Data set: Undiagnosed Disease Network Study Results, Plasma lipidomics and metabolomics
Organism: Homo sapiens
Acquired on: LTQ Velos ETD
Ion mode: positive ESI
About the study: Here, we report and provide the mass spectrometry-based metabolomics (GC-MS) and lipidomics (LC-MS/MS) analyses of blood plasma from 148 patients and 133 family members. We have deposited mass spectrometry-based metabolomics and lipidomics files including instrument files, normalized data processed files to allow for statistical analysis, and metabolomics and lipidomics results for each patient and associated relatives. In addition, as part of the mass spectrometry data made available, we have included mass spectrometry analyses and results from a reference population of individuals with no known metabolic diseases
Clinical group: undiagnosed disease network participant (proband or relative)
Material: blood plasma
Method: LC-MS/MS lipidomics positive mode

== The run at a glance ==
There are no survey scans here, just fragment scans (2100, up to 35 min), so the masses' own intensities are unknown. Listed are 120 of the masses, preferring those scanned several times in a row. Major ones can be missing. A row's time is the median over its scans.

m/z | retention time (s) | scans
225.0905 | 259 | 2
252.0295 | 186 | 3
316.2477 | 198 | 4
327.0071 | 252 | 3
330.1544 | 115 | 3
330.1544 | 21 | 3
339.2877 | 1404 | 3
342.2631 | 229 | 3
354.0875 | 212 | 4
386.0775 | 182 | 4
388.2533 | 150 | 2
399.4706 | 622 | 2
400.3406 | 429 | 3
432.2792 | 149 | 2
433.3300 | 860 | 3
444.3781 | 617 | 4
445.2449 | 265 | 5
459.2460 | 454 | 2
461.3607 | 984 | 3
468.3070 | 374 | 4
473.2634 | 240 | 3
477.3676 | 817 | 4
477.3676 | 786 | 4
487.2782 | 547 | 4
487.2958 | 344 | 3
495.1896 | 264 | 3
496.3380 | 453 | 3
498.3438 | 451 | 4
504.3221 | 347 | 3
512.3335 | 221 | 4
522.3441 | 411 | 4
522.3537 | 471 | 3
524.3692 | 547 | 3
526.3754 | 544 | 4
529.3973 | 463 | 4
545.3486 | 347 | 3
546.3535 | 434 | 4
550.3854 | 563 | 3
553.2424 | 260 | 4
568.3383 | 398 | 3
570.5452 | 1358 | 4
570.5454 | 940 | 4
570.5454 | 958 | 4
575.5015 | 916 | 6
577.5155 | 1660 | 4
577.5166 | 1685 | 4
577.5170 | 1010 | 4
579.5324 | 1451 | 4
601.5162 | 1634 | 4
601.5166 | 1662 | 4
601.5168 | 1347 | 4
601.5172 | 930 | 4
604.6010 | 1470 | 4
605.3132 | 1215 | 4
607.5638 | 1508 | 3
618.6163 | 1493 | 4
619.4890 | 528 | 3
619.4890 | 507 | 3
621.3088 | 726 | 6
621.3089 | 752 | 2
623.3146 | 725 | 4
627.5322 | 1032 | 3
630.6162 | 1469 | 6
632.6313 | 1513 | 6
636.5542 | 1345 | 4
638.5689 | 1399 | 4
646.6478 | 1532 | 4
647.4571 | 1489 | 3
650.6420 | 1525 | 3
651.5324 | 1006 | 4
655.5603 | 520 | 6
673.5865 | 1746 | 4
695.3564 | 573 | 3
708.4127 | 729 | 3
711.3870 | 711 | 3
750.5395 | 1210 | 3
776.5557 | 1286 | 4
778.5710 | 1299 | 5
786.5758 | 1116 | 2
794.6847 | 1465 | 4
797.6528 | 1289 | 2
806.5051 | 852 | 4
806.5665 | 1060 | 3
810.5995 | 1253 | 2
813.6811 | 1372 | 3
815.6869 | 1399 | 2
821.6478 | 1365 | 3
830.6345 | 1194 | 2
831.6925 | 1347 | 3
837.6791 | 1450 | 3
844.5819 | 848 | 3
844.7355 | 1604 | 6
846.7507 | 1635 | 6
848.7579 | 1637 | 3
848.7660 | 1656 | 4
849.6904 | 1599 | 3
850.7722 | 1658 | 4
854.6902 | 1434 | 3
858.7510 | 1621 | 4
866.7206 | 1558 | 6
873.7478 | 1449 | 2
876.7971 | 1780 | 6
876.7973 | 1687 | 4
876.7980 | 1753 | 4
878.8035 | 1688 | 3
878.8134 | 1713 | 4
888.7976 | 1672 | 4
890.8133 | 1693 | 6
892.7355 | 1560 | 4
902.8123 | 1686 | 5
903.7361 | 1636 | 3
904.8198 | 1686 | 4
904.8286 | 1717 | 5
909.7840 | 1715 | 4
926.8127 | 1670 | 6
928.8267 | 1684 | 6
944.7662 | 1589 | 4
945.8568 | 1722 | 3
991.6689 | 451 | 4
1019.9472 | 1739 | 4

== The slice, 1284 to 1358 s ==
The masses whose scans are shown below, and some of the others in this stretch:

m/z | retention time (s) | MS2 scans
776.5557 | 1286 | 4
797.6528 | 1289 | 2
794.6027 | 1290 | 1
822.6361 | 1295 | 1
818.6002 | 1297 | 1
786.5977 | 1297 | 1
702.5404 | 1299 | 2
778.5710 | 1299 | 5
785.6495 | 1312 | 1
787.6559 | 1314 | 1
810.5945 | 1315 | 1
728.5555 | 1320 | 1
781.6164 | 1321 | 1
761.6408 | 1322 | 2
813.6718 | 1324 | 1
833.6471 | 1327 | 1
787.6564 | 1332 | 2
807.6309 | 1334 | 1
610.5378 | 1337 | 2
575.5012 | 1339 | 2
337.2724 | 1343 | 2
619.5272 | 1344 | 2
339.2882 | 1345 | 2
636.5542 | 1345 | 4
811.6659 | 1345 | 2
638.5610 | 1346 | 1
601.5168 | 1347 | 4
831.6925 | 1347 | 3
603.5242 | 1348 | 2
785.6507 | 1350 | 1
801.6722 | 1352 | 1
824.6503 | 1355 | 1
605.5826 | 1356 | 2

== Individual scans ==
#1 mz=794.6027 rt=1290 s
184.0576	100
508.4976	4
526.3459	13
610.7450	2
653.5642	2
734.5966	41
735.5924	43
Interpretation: Tentative composition C46H85NO7P+. A better scan would help confirm this.

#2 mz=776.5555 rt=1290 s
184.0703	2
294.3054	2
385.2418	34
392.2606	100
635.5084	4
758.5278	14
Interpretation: Tentative composition C45H79NO7P+. (p = 0.83) Class: Glycerophospholipids. A better scan would help confirm this.

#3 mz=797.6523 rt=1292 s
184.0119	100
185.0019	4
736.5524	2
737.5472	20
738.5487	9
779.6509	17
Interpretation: Tentatively the lipid SM 41:3;O2 (C46H89N2O6P, [M+H]+). A better scan would help confirm this. (p = 0.66)

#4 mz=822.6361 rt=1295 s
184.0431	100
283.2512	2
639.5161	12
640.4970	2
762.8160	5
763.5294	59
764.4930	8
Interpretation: Tentative composition C48H89NO7P+. A better scan would help confirm this. (p = 0.68)

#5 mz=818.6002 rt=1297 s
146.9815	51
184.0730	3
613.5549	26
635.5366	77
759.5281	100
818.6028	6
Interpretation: Ion C46H86NNaO7P+, likely [M+Na]+ of C46H86NO7P; structure open. (p = 0.99). Class: Glycerophospholipids.
Peaks: 818.6028: precursor; 759.5281: C43H77NaO7P+ (loss of C3H9N); 613.5549: C41H73O3+; 146.9815: C2H5NaO4P+

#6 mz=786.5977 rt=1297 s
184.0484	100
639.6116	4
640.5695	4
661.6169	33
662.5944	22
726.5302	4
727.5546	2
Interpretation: Tentative composition C44H85NO8P+. (p = 0.85) Class: Glycerophospholipids.

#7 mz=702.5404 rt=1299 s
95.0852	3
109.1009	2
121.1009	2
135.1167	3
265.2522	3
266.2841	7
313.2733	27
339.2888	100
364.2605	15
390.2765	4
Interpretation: Ion C39H77NO7P+, likely [M+H]+ of C39H76NO7P; structure open. (p = 0.98). Class: Glycerophospholipids.
Peaks: 390.2765: C20H41NO4P+; 364.2605: C18H39NO4P+; 339.2888: C21H39O3+; 313.2733: C19H37O3+; 266.2841: C18H36N+

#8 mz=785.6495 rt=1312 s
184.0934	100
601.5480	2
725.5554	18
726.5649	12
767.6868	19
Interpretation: Tentative composition C45H90N2O6P+.

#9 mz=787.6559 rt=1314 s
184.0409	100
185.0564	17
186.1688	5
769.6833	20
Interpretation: Tentative composition C45H90N2O6P+. What was isolated is the M+2 isotope of that ion.

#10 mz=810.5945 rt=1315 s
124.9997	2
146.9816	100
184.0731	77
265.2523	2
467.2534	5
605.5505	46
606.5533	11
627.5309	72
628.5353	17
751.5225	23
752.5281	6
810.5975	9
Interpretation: Ion formula C44H86NNaO8P+; adduct and structure open. A better scan would help confirm this. (p = 0.91).
Peaks: 810.5975: precursor; 751.5225: C41H77NaO8P+ (loss of C3H9N); 605.5505: C39H73O4+; 467.2534: C23H41NaO6P+; 146.9816: C2H5NaO4P+

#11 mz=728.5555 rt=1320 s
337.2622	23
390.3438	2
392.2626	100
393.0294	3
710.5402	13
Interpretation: Tentative composition C41H79NO7P+.

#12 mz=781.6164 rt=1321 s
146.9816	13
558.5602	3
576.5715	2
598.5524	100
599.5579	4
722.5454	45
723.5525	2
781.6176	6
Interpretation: Ion C43H87N2NaO6P+, likely [M+Na]+ of C43H87N2O6P; structure open. (p = 0.95). Class: Sphingolipids.
Peaks: 781.6176: precursor; 722.5454: C40H78NNaO6P+ (loss of C3H9N); 146.9816: C2H5NaO4P+

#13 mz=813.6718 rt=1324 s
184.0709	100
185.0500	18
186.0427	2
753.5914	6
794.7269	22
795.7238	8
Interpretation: Tentative composition C47H92N2O6P+. What was isolated is the M+2 isotope of that ion.

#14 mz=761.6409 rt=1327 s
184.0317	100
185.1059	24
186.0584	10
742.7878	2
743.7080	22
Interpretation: Tentative composition C43H88N2O6P+. What was isolated is the M+2 isotope of that ion.

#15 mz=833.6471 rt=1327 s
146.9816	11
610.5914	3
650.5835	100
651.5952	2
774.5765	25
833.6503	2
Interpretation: Ion C47H91N2NaO6P+, likely [M+Na]+ of C47H91N2O6P; structure open. (p = 0.99). Class: Sphingolipids.
Peaks: 833.6503: precursor; 774.5765: C44H82NNaO6P+ (loss of C3H9N); 146.9816: C2H5NaO4P+

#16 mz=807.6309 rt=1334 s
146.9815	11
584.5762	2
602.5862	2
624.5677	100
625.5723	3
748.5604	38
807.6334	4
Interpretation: Tentatively the lipid SM 40:2;O2 (C45H89N2O6P, [M+Na]+). (p = 0.51).
Peaks: 807.6334: precursor; 748.5604: C42H80NNaO6P+ (loss of C3H9N); 146.9815: C2H5NaO4P+

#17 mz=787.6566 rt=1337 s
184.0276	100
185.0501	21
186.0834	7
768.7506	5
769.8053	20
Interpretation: Tentative composition C45H90N2O6P+. What was isolated is the M+2 isotope of that ion. (p = 0.73)

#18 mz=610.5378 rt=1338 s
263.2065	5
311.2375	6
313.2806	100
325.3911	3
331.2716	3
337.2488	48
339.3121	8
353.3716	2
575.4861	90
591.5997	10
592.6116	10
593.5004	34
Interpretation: Tentative composition C37H72NO5+. Some main peaks are unassigned, so the spectrum may be mixed.

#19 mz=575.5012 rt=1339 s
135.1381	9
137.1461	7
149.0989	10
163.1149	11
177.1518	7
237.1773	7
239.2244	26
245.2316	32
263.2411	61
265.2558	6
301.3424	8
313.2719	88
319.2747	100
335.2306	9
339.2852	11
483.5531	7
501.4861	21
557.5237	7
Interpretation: Tentative composition C37H67O4+. Some main peaks are unassigned, so the spectrum may be mixed.

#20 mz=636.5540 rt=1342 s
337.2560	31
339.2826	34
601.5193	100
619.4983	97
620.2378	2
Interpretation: Ion C39H74NO5+, likely [M+NH4]+ of C39H70O5; structure open. Some main peaks are unassigned, so the spectrum may be mixed.

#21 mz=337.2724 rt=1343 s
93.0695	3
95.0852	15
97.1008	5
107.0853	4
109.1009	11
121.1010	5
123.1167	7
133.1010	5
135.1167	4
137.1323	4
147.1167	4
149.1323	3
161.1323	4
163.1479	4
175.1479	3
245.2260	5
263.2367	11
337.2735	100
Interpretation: Ion formula C21H37O3+; adduct and structure open. (p = 1.00).
Peaks: 337.2735: precursor; 263.2367: C18H31O+ (loss of C3H6O2); 245.2260: C18H29+ (loss of C3H8O3); 175.1479: C13H19+; 163.1479: C12H19+; 161.1323: C12H17+; 149.1323: C11H17+; 147.1167: C11H15+; 137.1323: C10H17+; 135.1167: C10H15+; 133.1010: C10H13+; 123.1167: C9H15+; 121.1010: C9H13+; 109.1009: C8H13+; 107.0853: C8H11+; 97.1008: C7H13+; 95.0852: C7H11+; 93.0695: C7H9+

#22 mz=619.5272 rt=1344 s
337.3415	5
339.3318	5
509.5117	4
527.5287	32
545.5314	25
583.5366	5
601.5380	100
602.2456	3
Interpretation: Elutes with scan 20, and the two masses fit one molecule, C39H70O5, as [M+NH4]+ there and [M+H]+ here. Going by this scan only: Likely inorganic or metal-containing ion. (p = 0.80)

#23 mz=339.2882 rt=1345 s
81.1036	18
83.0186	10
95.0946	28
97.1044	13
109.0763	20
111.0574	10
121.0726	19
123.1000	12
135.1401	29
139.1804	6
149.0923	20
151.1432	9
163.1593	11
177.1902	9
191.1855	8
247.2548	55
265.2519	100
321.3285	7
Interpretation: Ion C21H39O3+, likely [M+H]+ of C21H38O3; structure open. Some main peaks are unassigned, so the spectrum may be mixed.

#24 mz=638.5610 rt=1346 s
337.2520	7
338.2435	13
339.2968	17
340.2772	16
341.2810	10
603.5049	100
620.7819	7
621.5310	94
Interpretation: Tentative composition C39H74NO5+. What was isolated is the M+2 isotope of that ion.

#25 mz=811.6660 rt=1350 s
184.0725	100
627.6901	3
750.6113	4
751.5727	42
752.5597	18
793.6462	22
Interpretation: SM 42:3;O2, C47H91N2O6P, [M+H]+; sphingomyelin by its class-specific fragments.
Peaks: 184.0725: C5H15NO4P+

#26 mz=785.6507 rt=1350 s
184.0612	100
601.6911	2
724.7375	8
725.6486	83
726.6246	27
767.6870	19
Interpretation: Probably SM 40:2;O2, C45H89N2O6P, as [M+H]+. (p = 0.77)

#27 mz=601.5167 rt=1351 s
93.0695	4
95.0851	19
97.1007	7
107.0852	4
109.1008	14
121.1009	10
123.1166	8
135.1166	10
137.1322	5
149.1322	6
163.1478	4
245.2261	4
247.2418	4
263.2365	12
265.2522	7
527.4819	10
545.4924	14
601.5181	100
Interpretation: Comes out with scan 20, and together they fit one molecule, C39H70O5, as [M+NH4]+ there and [M+H-H2O]+ here. So this ion is probably C39H69O4+.
Peaks: 601.5181: precursor; 545.4924: C36H65O3+ (loss of C3H4O); 527.4819: C36H63O2+ (loss of C3H6O2); 265.2522: C18H33O+; 263.2365: C18H31O+; 247.2418: C18H31+; 245.2261: C18H29+; 163.1478: C12H19+; 149.1322: C11H17+; 137.1322: C10H17+; 135.1166: C10H15+; 123.1166: C9H15+; 121.1009: C9H13+; 109.1008: C8H13+; 107.0852: C8H11+; 97.1007: C7H13+; 95.0851: C7H11+; 93.0695: C7H9+

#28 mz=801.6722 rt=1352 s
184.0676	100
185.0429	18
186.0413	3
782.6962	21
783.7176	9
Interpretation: Tentative composition C46H92N2O6P+. What was isolated is the M+2 isotope of that ion.

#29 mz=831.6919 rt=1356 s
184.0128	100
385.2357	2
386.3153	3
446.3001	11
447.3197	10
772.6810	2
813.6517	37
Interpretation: Tentative composition C47H96N2O7P+. A better scan would help confirm this. (p = 0.81).
Peaks: 447.3197: C26H43N2O4+

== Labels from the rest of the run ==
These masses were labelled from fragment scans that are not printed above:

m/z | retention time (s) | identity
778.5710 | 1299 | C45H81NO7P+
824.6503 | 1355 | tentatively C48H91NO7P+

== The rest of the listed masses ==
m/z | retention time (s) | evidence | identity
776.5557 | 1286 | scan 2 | tentatively C45H79NO7P+
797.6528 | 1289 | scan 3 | tentatively SM 41:3;O2, C46H89N2O6P [M+H]+
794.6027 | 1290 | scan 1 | tentatively C46H85NO7P+
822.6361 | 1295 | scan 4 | tentatively C48H89NO7P+
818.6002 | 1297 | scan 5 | probably C46H86NO7P [M+Na]+
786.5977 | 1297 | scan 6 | tentatively C44H85NO8P+
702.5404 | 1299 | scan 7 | probably C39H76NO7P [M+H]+
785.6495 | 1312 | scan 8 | tentatively C45H90N2O6P+
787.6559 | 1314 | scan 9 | perhaps an isotope peak of C45H90N2O6P+
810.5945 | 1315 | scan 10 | probably C44H86NNaO8P+
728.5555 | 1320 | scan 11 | tentatively C41H79NO7P+
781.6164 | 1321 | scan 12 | probably C43H87N2O6P [M+Na]+
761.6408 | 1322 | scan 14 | perhaps an isotope peak of C43H88N2O6P+
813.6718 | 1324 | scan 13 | perhaps an isotope peak of C47H92N2O6P+
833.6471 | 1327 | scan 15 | probably C47H91N2O6P [M+Na]+
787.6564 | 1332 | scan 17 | perhaps an isotope peak of C45H90N2O6P+
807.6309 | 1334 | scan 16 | tentatively SM 40:2;O2, C45H89N2O6P [M+Na]+
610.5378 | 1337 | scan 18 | tentatively C37H72NO5+ (the spectrum may be mixed)
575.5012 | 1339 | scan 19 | tentatively C37H67O4+ (the spectrum may be mixed)
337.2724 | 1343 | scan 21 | C21H37O3+
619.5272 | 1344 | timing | probably [M+H]+ of the molecule that gives 636.5542 (C39H70O5)
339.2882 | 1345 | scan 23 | probably C21H38O3 [M+H]+ (the spectrum may be mixed)
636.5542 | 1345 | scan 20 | probably C39H70O5 [M+NH4]+ (the spectrum may be mixed)
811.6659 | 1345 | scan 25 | SM 42:3;O2, C47H91N2O6P [M+H]+
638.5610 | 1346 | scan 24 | perhaps an isotope peak of C39H74NO5+
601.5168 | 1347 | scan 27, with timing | probably [M+H-H2O]+ of the molecule that gives 636.5542 (C39H70O5)
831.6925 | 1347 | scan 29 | tentatively C47H96N2O7P+
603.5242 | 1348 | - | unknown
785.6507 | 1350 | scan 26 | likely SM 40:2;O2, C45H89N2O6P [M+H]+
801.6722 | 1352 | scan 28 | perhaps an isotope peak of C46H92N2O6P+
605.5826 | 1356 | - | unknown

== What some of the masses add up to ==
- At 1345 s, 3 masses probably come from one molecule, C39H70O5: 636.5542 [M+NH4]+, 619.5272 [M+H]+ and 601.5168 [M+H-H2O]+.